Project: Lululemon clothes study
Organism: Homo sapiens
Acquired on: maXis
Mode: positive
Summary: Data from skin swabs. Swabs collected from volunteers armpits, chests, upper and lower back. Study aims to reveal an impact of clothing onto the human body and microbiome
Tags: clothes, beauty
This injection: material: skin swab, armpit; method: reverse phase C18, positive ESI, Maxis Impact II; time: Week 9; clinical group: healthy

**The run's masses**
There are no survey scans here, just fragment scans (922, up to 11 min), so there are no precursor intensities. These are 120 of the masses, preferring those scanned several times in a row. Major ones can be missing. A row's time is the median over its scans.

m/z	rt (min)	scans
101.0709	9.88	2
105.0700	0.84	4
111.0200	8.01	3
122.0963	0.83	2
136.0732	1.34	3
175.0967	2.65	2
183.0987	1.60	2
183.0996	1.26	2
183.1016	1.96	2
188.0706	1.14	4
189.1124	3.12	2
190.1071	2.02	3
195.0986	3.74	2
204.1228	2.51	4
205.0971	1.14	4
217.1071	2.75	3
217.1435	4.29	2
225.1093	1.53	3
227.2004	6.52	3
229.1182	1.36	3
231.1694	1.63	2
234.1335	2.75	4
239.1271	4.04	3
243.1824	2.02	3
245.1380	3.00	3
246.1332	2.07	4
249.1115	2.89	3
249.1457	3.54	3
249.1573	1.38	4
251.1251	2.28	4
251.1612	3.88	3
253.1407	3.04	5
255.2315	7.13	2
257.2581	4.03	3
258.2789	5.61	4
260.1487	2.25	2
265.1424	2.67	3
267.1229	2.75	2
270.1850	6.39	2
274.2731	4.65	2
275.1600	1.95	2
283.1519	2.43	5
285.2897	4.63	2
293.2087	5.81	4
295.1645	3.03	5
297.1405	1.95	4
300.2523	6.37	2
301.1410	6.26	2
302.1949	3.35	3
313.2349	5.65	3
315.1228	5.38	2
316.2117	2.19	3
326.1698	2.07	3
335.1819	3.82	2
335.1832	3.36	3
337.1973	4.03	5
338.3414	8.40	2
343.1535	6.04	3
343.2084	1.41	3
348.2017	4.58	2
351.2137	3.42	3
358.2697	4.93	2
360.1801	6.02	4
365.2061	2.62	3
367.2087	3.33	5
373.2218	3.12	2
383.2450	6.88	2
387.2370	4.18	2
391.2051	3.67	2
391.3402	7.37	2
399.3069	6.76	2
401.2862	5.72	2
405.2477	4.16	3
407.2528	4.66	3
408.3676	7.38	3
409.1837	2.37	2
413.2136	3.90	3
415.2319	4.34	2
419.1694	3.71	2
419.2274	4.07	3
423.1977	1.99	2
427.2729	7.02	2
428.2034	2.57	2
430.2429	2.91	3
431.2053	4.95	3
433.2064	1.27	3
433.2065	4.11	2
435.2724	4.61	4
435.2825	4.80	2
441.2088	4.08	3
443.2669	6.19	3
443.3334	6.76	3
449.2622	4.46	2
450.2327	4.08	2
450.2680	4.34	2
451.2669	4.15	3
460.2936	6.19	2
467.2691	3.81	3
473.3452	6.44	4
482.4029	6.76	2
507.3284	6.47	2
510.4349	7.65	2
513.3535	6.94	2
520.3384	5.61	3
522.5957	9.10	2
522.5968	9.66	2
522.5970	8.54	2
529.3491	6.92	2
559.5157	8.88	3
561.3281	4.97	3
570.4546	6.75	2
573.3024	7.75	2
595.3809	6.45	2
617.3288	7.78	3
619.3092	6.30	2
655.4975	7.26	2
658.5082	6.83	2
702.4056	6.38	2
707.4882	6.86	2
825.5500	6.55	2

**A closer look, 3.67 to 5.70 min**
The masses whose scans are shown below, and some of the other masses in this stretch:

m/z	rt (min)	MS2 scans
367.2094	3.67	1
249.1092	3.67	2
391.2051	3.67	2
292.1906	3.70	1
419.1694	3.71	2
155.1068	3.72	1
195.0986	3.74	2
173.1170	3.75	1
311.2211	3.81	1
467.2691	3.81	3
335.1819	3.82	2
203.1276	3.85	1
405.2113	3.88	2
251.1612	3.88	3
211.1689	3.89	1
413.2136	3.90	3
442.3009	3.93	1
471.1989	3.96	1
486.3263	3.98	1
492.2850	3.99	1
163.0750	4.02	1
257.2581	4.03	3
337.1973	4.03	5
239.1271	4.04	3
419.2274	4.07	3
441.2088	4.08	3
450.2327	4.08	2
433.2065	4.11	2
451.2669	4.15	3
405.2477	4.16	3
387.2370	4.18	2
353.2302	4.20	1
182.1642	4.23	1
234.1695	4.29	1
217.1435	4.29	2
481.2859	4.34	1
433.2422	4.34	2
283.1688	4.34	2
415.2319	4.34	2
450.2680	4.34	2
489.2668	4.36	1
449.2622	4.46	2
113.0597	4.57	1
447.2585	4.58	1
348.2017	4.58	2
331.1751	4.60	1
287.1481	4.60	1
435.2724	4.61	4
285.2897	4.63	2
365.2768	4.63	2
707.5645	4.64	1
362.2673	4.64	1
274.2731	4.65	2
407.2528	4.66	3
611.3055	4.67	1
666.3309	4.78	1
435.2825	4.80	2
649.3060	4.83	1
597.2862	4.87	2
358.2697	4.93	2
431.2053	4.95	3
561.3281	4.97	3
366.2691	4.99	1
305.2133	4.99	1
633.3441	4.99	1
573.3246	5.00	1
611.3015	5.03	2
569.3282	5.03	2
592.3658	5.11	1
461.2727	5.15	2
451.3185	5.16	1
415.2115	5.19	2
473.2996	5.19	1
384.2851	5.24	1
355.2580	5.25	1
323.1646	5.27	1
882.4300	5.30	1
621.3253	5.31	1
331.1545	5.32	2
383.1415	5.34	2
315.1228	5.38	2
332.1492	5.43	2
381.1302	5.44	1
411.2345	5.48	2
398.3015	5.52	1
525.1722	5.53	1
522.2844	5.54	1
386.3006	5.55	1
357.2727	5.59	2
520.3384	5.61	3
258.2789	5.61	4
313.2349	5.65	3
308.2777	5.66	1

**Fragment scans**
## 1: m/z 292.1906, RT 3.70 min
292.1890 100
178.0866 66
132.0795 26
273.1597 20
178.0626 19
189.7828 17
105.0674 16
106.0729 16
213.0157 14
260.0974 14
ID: Tentative composition C17H26NO3+.

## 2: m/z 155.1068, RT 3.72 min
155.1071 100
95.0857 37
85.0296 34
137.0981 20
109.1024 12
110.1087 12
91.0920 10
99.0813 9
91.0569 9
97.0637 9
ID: The ion is C9H15O2+.
Structure candidates for C9H14O2 [M+H]+, most likely first:
- 0.21 Octahydrocoumarin, trans-(-)-, O=C1CCC2CCCCC2O1
- 0.07 5-pentyl-3H-furan-2-one, CCCCCC1=CCC(=O)O1
- 0.72 not listed
Assigned peaks:
- m/z 85.0296 C4H5O2+ loss of C5H10
- m/z 95.0857 C7H11+ loss of C2H4O2
- m/z 97.0637 C6H9O+ loss of C3H6O
- m/z 99.0813 C6H11O+ loss of C3H4O
- m/z 109.1024 C8H13+ loss of CH2O2
- m/z 137.0981 C9H13O+ loss of H2O
- m/z 155.1071 C9H15O2+ precursor

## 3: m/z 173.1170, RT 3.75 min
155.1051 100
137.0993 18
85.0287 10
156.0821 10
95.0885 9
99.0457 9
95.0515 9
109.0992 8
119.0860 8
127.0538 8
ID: Likely formula C9H16O3 ([M+H]+, ion C9H17O3+). A better scan would help confirm this.
Structure candidates for C9H16O3 [M+H]+, most likely first:
- 0.22 Hexacyclonate, O=C(O)CC1(CO)CCCCC1
- 0.08 6-(2-hydroxybutyl)oxan-2-one, CCC(O)CC1CCCC(=O)O1
- 0.07 FA 9:1+1O, O=CCCCCCCCC(=O)O
- 0.06 8-oxo-nonanoic acid, CC(=O)CCCCCCC(=O)O
- 0.57 not listed
Assigned peaks:
- m/z 85.0287 C4H5O2+ loss of C5H12O
- m/z 99.0457 C5H7O2+ loss of C4H10O
- m/z 119.0860 C9H11+ loss of 3 H2O
- m/z 155.1051 C9H15O2+ loss of H2O

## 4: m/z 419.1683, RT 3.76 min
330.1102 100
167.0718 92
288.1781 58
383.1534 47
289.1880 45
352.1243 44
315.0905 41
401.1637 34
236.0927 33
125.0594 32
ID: The ion is C22H27O8+. A better scan would help confirm this. Much of the strong signal is not assigned to this ion.

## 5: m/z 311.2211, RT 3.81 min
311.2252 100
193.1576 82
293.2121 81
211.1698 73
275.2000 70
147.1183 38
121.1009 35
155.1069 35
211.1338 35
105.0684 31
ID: Tentative composition C18H31O4+.
Assigned peaks:
- m/z 105.0684 C8H9+
- m/z 121.1009 C9H13+ loss of C9H18O4
- m/z 147.1183 C11H15+ loss of C7H16O4
- m/z 155.1069 C9H15O2+ loss of C9H16O2
- m/z 193.1576 C13H21O+ loss of C5H10O3
- m/z 211.1338 C12H19O3+ loss of C6H12O
- m/z 211.1698 C13H23O2+ loss of C5H8O2
- m/z 275.2000 C18H27O2+ loss of 2 H2O
- m/z 293.2121 C18H29O3+ loss of H2O
- m/z 311.2252 C18H31O4+ precursor

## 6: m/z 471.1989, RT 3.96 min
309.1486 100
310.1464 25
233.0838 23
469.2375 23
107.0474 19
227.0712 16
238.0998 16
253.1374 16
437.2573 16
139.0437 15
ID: Tentative composition C26H31O8+. A better scan would help confirm this. Much of the strong signal is not assigned to this ion.

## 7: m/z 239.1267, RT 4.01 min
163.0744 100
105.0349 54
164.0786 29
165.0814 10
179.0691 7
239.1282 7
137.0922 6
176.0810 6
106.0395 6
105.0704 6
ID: Likely formula C13H18O4 ([M+H]+, ion C13H19O4+). Class: Benzene and substituted derivatives.
Structure candidates for C13H18O4 [M+H]+, most likely first:
- 0.19 1-(2-hydroxypropoxy)propan-2-yl benzoate, CC(O)COCC(C)OC(=O)c1ccccc1
- 0.09 1-(1-hydroxypropan-2-yloxy)propan-2-yl benzoate, CC(CO)OCC(C)OC(=O)c1ccccc1
- 0.08 2-(2-hydroxypropoxy)propyl benzoate, CC(O)COC(C)COC(=O)c1ccccc1
- 0.06 3-(3-hydroxypropoxy)propyl benzoate, O=C(OCCCOCCCO)c1ccccc1
- 0.04 2-(1-hydroxypropan-2-yloxy)propyl benzoate, CC(CO)OC(C)COC(=O)c1ccccc1
- 0.54 not listed
Assigned peaks:
- m/z 105.0349 C7H5O+ loss of C6H14O3
- m/z 105.0704 C8H9+ loss of C5H10O4
- m/z 163.0744 C10H11O2+ loss of C3H8O2
- m/z 179.0691 C10H11O3+ loss of C3H8O
- m/z 239.1282 C13H19O4+ precursor

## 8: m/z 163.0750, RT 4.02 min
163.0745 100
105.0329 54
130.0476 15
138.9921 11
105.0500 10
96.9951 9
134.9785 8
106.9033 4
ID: Likely formula C10H10O2 ([M+H]+, ion C10H11O2+).
Assigned peaks:
- m/z 105.0329 C7H5O+ loss of C3H6O
- m/z 163.0745 C10H11O2+ precursor

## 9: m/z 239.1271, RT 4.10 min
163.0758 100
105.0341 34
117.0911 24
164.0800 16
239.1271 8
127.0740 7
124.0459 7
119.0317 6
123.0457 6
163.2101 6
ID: Likely formula C13H18O4 ([M+H]+, ion C13H19O4+). Class: Benzene and substituted derivatives.
Assigned peaks:
- m/z 105.0341 C7H5O+ loss of C6H14O3
- m/z 117.0911 C6H13O2+ loss of C7H6O2
- m/z 123.0457 C7H7O2+ loss of C6H12O2
- m/z 127.0740 C7H11O2+ loss of C6H8O2
- m/z 163.0758 C10H11O2+ loss of C3H8O2
- m/z 239.1271 C13H19O4+ precursor

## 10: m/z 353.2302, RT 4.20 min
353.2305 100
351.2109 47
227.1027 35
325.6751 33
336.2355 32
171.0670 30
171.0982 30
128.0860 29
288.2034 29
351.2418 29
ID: Tentative composition C20H33O5+. This spectrum alone may not be enough to confirm it. Much of the strong signal is not assigned to this ion.

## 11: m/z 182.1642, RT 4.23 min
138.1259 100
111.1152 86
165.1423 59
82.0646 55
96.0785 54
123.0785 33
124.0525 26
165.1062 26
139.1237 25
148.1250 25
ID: Fragments with one fitting formula: 139.1237 C8H15N2+, 111.1152 C8H15+. No confident formula. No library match.

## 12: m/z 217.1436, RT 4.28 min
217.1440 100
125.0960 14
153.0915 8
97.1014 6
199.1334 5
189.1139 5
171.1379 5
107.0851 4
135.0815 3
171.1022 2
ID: The ion is C11H21O4+.
Assigned peaks:
- m/z 97.1014 C7H13+ loss of C4H8O4
- m/z 107.0851 C8H11+
- m/z 125.0960 C8H13O+ loss of C3H8O3
- m/z 135.0815 C9H11O+
- m/z 153.0915 C9H13O2+
- m/z 171.1022 C9H15O3+ loss of C2H6O
- m/z 171.1379 C10H19O2+ loss of CH2O2
- m/z 189.1139 C9H17O4+ loss of C2H4
- m/z 199.1334 C11H19O3+ loss of H2O
- m/z 217.1440 C11H21O4+ precursor

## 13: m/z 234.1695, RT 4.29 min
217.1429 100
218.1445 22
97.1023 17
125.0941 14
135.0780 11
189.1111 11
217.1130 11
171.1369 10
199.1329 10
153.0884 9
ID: [M+NH4]+ of C11H20O4; best candidate, uncertain: azelaic acid monoethyl ester, CCOC(=O)CCCCCCCC(=O)O. A better scan would help confirm this.
Structure candidates for C11H20O4 [M+NH4]+, most likely first:
- 0.62 azelaic acid monoethyl ester, CCOC(=O)CCCCCCCC(=O)O
- 0.38 not listed
Assigned peaks:
- m/z 97.1023 C7H13+ loss of C4H11NO4
- m/z 171.1369 C10H19O2+ loss of CH5NO2
- m/z 189.1111 C9H17O4+ loss of C2H7N
- m/z 199.1329 C11H19O3+ loss of H2O + NH3
- m/z 217.1429 C11H21O4+ loss of NH3

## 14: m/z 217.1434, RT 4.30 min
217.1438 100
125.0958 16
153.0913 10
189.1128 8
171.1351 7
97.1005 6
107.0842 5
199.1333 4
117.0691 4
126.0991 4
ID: Appears at about the same time as scan 13, and the two masses fit one molecule, C11H20O4, as [M+NH4]+ there and [M+H]+ here. That would make the ion C11H21O4+.
Assigned peaks:
- m/z 97.1005 C7H13+ loss of C4H8O4
- m/z 107.0842 C8H11+
- m/z 117.0691 C9H9+
- m/z 125.0958 C8H13O+ loss of C3H8O3
- m/z 153.0913 C9H13O2+
- m/z 189.1128 C9H17O4+ loss of C2H4
- m/z 199.1333 C11H19O3+ loss of H2O
- m/z 217.1438 C11H21O4+ precursor

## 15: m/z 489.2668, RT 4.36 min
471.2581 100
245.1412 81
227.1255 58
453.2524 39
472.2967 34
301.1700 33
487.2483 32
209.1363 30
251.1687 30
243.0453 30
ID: Losses from the precursor: H2O to 471.2581. Tentative formulas, best first: C23H38N4NaO6+, score 0.16. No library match.

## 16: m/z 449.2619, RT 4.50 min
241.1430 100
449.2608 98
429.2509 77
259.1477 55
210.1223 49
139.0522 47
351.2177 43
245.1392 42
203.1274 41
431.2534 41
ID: Losses from the precursor: H2O to 431.2534. No confident formula. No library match.

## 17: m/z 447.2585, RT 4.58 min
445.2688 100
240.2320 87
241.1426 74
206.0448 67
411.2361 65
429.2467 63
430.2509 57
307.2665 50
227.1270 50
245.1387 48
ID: The ion is C22H39O9+. A better scan would help confirm this. Much of the strong signal is not assigned to this ion.

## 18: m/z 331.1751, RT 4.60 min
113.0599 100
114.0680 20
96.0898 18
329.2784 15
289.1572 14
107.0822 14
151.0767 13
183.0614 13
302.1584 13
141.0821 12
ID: Tentative composition C16H27O7+.
Structure candidates for C16H26O7 [M+H]+, most likely first:
- 0.38 Tetraethylene glycol dimethacrylate, C=C(C)C(=O)OCCOCCOCCOCCOC(=O)C(=C)C
- 0.62 not listed
Assigned peaks:
- m/z 113.0599 C6H9O2+
- m/z 151.0767 C9H11O2+ loss of C7H16O5

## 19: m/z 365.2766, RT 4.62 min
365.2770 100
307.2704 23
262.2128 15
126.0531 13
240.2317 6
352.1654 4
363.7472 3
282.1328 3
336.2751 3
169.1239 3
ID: [M+Na]+ of C19H38N2O3: Lauramidopropyl betaine, CCCCCCCCCCCC(=O)NCCC[N+](C)(C)CC(=O)[O-], or an isomer much like it.
Assigned peaks:
- m/z 126.0531 C4H9NNaO2+
- m/z 169.1239 C10H17O2+ loss of C9H21N2NaO
- m/z 240.2317 C15H30NO+ loss of C4H8NNaO2
- m/z 262.2128 C15H29NNaO+ loss of C4H9NO2
- m/z 307.2704 C17H36N2NaO+ loss of C2H2O2
- m/z 365.2770 C19H38N2NaO3+ precursor

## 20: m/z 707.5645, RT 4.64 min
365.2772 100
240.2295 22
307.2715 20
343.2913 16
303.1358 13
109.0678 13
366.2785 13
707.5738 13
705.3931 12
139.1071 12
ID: Elutes with scan 19, and together they fit one molecule, C19H38N2O3, as [M+Na]+ there and [2M+Na]+ here. The ion is then C38H76N4NaO6+.
Assigned peaks:
- m/z 240.2295 C15H30NO+
- m/z 707.5738 C38H76N4NaO6+ precursor

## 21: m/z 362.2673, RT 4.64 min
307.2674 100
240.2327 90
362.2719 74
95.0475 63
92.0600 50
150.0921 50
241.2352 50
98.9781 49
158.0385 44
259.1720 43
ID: Tentative composition C22H36NO3+. A better scan would help confirm this. Much of the strong signal is not assigned to this ion.

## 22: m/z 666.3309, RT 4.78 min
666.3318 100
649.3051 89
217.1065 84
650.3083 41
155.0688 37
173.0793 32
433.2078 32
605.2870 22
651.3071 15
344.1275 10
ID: Tentative composition C30H52NO15+. Class: Carboxylic acids and derivatives. A better scan would help confirm this.
Assigned peaks:
- m/z 155.0688 C8H11O3+
- m/z 173.0793 C8H13O4+
- m/z 217.1065 C10H17O5+
- m/z 344.1275 C22H18NO3+
- m/z 433.2078 C20H33O10+
- m/z 605.2870 C28H45O14+ loss of C2H7NO
- m/z 649.3051 C30H49O15+ loss of NH3
- m/z 666.3318 C30H52NO15+ precursor

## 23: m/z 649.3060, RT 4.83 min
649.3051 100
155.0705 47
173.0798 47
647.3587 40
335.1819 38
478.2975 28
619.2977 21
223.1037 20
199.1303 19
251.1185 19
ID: Tentative composition C30H49O15+. Another ion of the same compound would help confirm this.

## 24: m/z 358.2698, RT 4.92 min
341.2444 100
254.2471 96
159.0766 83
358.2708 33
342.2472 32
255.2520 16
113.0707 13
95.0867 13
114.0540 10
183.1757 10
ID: Likely formula C18H35N3O4 ([M+H]+, ion C18H36N3O4+). Class: Carboxylic acids and derivatives.
Structure candidates for C18H35N3O4 [M+H]+, most likely first:
- 0.11 Citrulline-C12:0, CCCCCCCCCCCC(=O)NC(CCCNC(N)=O)C(=O)O (in silico)
- 0.89 not listed
Assigned peaks:
- m/z 95.0867 C7H11+
- m/z 113.0707 C5H9N2O+
- m/z 114.0540 C5H8NO2+
- m/z 159.0766 C6H11N2O3+ loss of C12H25NO
- m/z 183.1757 C12H23O+ loss of C6H13N3O3
- m/z 254.2471 C16H32NO+ loss of C2H4N2O3
- m/z 341.2444 C18H33N2O4+ loss of NH3
- m/z 358.2708 C18H36N3O4+ precursor

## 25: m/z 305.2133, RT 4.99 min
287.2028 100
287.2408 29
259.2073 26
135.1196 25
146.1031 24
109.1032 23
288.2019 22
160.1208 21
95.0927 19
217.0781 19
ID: Tentative composition C19H29O3+. Much of the strong signal is not assigned to this ion.

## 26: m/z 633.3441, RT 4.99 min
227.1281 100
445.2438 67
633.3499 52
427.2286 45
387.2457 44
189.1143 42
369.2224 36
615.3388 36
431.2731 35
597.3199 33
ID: Losses from the precursor: H2O to 615.3388, 2 H2O to 597.3199. No confident formula. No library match.

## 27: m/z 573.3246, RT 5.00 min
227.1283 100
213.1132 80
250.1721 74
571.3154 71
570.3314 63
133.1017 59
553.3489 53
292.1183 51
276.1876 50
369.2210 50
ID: Tentative composition C29H49O11+. Another ion of the same compound would help confirm this.

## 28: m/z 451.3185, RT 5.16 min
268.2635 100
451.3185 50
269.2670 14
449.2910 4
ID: [M+H]+ of C22H46N2O5S; a weak lead is CCCCCCCCCCCCCC(=O)NCCC[N+](C)(C)CC(O)CS(=O)(=O)[O-] or something close to it. A better scan would help confirm this.
Assigned peaks:
- m/z 268.2635 C17H34NO+ loss of C5H13NO4S
- m/z 451.3185 C22H47N2O5S+ precursor

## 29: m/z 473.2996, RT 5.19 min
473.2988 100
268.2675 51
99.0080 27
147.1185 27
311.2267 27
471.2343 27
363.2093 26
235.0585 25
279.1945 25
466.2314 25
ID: Appears at about the same time as scan 28, and together they fit one molecule, C22H46N2O5S, as [M+H]+ there and [M+Na]+ here. That would make the ion C22H46N2NaO5S+.
Assigned peaks:
- m/z 99.0080 C4H3O3+
- m/z 473.2988 C22H46N2NaO5S+ precursor

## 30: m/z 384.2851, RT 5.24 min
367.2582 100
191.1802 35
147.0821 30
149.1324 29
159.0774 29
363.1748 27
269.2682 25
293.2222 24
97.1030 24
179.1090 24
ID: Tentatively the lipid FA 14:1 amide of citrulline (C20H37N3O4, [M+H]+). A better scan would help confirm this.
Assigned peaks:
- m/z 97.1030 C7H13+
- m/z 147.0821 C10H11O+
- m/z 149.1324 C11H17+
- m/z 159.0774 C6H11N2O3+
- m/z 191.1802 C14H23+ loss of C6H15N3O4
- m/z 293.2222 C17H29N2O2+ loss of C3H9NO2
- m/z 367.2582 C20H35N2O4+ loss of NH3

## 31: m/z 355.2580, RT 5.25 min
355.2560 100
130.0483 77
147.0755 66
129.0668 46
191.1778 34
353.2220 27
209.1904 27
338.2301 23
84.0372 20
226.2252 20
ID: Tentative composition C19H35N2O4+. Class: Carboxylic acids and derivatives.
Assigned peaks:
- m/z 129.0668 C5H9N2O2+
- m/z 130.0483 C5H8NO3+
- m/z 147.0755 C5H11N2O3+
- m/z 209.1904 C14H25O+ loss of C5H10N2O3
- m/z 338.2301 C19H32NO4+ loss of NH3
- m/z 355.2560 C19H35N2O4+ precursor

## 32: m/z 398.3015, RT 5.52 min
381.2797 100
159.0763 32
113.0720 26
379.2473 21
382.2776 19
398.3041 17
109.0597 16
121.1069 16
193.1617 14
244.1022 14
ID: Tentative composition C21H40N3O4+. A better scan would help confirm this.

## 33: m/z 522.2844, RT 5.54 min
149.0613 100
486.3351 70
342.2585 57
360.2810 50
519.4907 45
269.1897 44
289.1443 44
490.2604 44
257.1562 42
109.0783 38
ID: Tentatively the lipid LPS 18:2 (C24H44NO9P, [M+H]+). A better scan would help confirm this.
Assigned peaks:
- m/z 149.0613 C9H9O2+
- m/z 257.1562 C17H21O2+
- m/z 490.2604 C23H41NO8P+ loss of CH4O

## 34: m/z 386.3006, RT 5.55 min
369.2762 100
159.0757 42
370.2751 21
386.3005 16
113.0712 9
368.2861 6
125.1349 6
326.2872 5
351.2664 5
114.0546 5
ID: [M+H]+ of C20H39N3O4; a weak lead is Citrulline-C14:0, CCCCCCCCCCCCCC(=O)NC(CCCNC(N)=O)C(=O)O or something close to it. This structure is predicted, not taken from a compound database. Class: Carboxylic acids and derivatives.
Assigned peaks:
- m/z 113.0712 C5H9N2O+
- m/z 114.0546 C5H8NO2+
- m/z 159.0757 C6H11N2O3+
- m/z 351.2664 C20H35N2O3+ loss of H2O + NH3
- m/z 369.2762 C20H37N2O4+ loss of NH3
- m/z 386.3005 C20H40N3O4+ precursor

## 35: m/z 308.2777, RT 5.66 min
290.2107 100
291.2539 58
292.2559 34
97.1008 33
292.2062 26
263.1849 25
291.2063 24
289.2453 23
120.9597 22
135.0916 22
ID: Losses from the precursor: NH3 to 291.2539. Fragments with one fitting formula: 97.1008 C7H13+. No confident formula. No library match.

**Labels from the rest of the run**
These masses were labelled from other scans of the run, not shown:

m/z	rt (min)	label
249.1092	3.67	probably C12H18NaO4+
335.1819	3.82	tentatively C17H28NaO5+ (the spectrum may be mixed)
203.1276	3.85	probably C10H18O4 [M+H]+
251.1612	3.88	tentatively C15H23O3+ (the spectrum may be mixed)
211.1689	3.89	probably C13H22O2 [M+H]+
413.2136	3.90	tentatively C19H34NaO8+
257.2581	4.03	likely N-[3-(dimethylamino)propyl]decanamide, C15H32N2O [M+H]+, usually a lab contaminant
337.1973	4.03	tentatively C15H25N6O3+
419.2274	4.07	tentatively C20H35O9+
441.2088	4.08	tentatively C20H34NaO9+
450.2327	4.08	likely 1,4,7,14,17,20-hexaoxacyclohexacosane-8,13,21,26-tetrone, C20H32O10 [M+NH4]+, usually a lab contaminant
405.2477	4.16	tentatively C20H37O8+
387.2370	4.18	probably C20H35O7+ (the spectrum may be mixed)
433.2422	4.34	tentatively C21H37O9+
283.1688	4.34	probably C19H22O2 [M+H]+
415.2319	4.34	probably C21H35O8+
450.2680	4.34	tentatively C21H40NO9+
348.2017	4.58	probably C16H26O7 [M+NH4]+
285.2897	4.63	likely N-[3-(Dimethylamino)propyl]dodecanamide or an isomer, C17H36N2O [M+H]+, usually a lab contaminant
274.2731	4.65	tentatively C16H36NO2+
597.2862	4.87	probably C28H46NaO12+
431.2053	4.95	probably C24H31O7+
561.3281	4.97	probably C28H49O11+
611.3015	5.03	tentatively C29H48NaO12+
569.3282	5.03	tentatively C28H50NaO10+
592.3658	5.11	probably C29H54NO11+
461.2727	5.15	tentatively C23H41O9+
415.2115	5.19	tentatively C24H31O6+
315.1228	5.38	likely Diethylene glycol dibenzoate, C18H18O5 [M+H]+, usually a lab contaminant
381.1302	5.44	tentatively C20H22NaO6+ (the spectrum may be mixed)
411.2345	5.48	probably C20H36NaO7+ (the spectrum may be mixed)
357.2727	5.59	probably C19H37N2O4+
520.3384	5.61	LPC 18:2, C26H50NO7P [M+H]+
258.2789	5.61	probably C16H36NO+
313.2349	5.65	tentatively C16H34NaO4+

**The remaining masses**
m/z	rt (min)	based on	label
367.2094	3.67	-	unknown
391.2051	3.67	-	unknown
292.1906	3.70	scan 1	tentatively C17H26NO3+
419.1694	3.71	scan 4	probably C22H27O8+ (the spectrum may be mixed)
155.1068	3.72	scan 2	C9H15O2+
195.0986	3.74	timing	probably [M+Na]+ of the molecule that gives 173.1170 (C9H16O3)
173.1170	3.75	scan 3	probably C9H16O3 [M+H]+
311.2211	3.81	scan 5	tentatively C18H31O4+
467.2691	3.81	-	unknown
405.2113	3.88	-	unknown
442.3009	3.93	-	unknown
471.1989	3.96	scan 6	tentatively C26H31O8+ (the spectrum may be mixed)
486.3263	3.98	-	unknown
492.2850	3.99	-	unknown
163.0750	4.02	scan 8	probably C10H10O2 [M+H]+
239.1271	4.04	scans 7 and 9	probably C13H18O4 [M+H]+
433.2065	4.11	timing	probably [M+H]+ of the molecule that gives 450.2327 (C20H32O10), usually a lab contaminant
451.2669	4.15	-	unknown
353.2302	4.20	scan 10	tentatively C20H33O5+ (the spectrum may be mixed)
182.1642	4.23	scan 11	unknown
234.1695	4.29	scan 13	tentatively azelaic acid monoethyl ester, C11H20O4 [M+NH4]+
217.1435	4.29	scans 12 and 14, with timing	probably [M+H]+ of the molecule that gives 234.1695 (tentatively azelaic acid monoethyl ester)
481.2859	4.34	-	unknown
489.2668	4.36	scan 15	unknown
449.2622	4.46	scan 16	unknown
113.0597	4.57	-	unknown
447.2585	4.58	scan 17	probably C22H39O9+ (the spectrum may be mixed)
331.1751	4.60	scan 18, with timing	probably [M+H]+ of the molecule that gives 348.2017 (C16H26O7)
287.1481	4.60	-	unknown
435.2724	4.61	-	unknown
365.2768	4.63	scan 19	Lauramidopropyl betaine or an isomer, C19H38N2O3 [M+Na]+, usually a lab contaminant
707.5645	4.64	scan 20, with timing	probably [2M+Na]+ of the molecule that gives 365.2768 (Lauramidopropyl betaine or an isomer), usually a lab contaminant
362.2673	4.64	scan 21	tentatively C22H36NO3+ (the spectrum may be mixed)
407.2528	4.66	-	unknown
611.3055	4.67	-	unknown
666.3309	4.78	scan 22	tentatively C30H52NO15+
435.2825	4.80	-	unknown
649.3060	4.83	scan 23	tentatively C30H49O15+
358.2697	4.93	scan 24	probably C18H35N3O4 [M+H]+
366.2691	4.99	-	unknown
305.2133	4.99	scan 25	tentatively C19H29O3+ (the spectrum may be mixed)
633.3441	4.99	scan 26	unknown
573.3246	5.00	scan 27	tentatively C29H49O11+
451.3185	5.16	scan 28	tentatively CCCCCCCCCCCCCC(=O)NCCC[N+](C)(C)CC(O)CS(=O)(=O)[O-] or an isomer, C22H46N2O5S [M+H]+, usually a lab contaminant
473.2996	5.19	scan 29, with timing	probably [M+Na]+ of the molecule that gives 451.3185 (C22H46N2O5S), usually a lab contaminant
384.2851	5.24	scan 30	tentatively FA 14:1 amide of citrulline, C20H37N3O4 [M+H]+
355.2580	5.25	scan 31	tentatively C19H35N2O4+
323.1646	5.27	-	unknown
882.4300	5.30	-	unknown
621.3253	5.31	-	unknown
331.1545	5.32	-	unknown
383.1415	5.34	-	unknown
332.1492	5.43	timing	probably [M+NH4]+ of the molecule that gives 315.1228 (likely Diethylene glycol dibenzoate), usually a lab contaminant
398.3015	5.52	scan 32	tentatively C21H40N3O4+
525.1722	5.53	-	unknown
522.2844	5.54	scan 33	tentatively LPS 18:2, C24H44NO9P [M+H]+
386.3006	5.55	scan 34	tentatively Citrulline-C14:0 or an isomer, C20H39N3O4 [M+H]+
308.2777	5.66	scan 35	unknown

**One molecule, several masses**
- At 3.75 min, 2 masses probably come from one molecule, C9H16O3: 173.1170 [M+H]+ and 195.0986 [M+Na]+.
- At 4.08 min, 2 masses probably come from one molecule, likely 1,4,7,14,17,20-hexaoxacyclohexacosane-8,13,21,26-tetrone (C20H32O10), usually a lab contaminant: 450.2327 [M+NH4]+ and 433.2065 [M+H]+.
- At 4.29 min, 2 masses probably come from one molecule, tentatively azelaic acid monoethyl ester (C11H20O4): 234.1695 [M+NH4]+ and 217.1435 [M+H]+.
- At 4.58 min, 2 masses probably come from one molecule, C16H26O7: 348.2017 [M+NH4]+ and 331.1751 [M+H]+.
- At 4.63 min, 2 masses probably come from one molecule, Lauramidopropyl betaine or an isomer (C19H38N2O3), usually a lab contaminant: 365.2768 [M+Na]+ and 707.5645 [2M+Na]+.
- At 5.16 min, 2 masses probably come from one molecule, tentatively CCCCCCCCCCCCCC(=O)NCCC[N+](C)(C)CC(O)CS(=O)(=O)[O-] or an isomer (C22H46N2O5S), usually a lab contaminant: 451.3185 [M+H]+ and 473.2996 [M+Na]+.
- At 5.38 min, 2 masses probably come from one molecule, likely Diethylene glycol dibenzoate (C18H18O5), usually a lab contaminant: 315.1228 [M+H]+ and 332.1492 [M+NH4]+.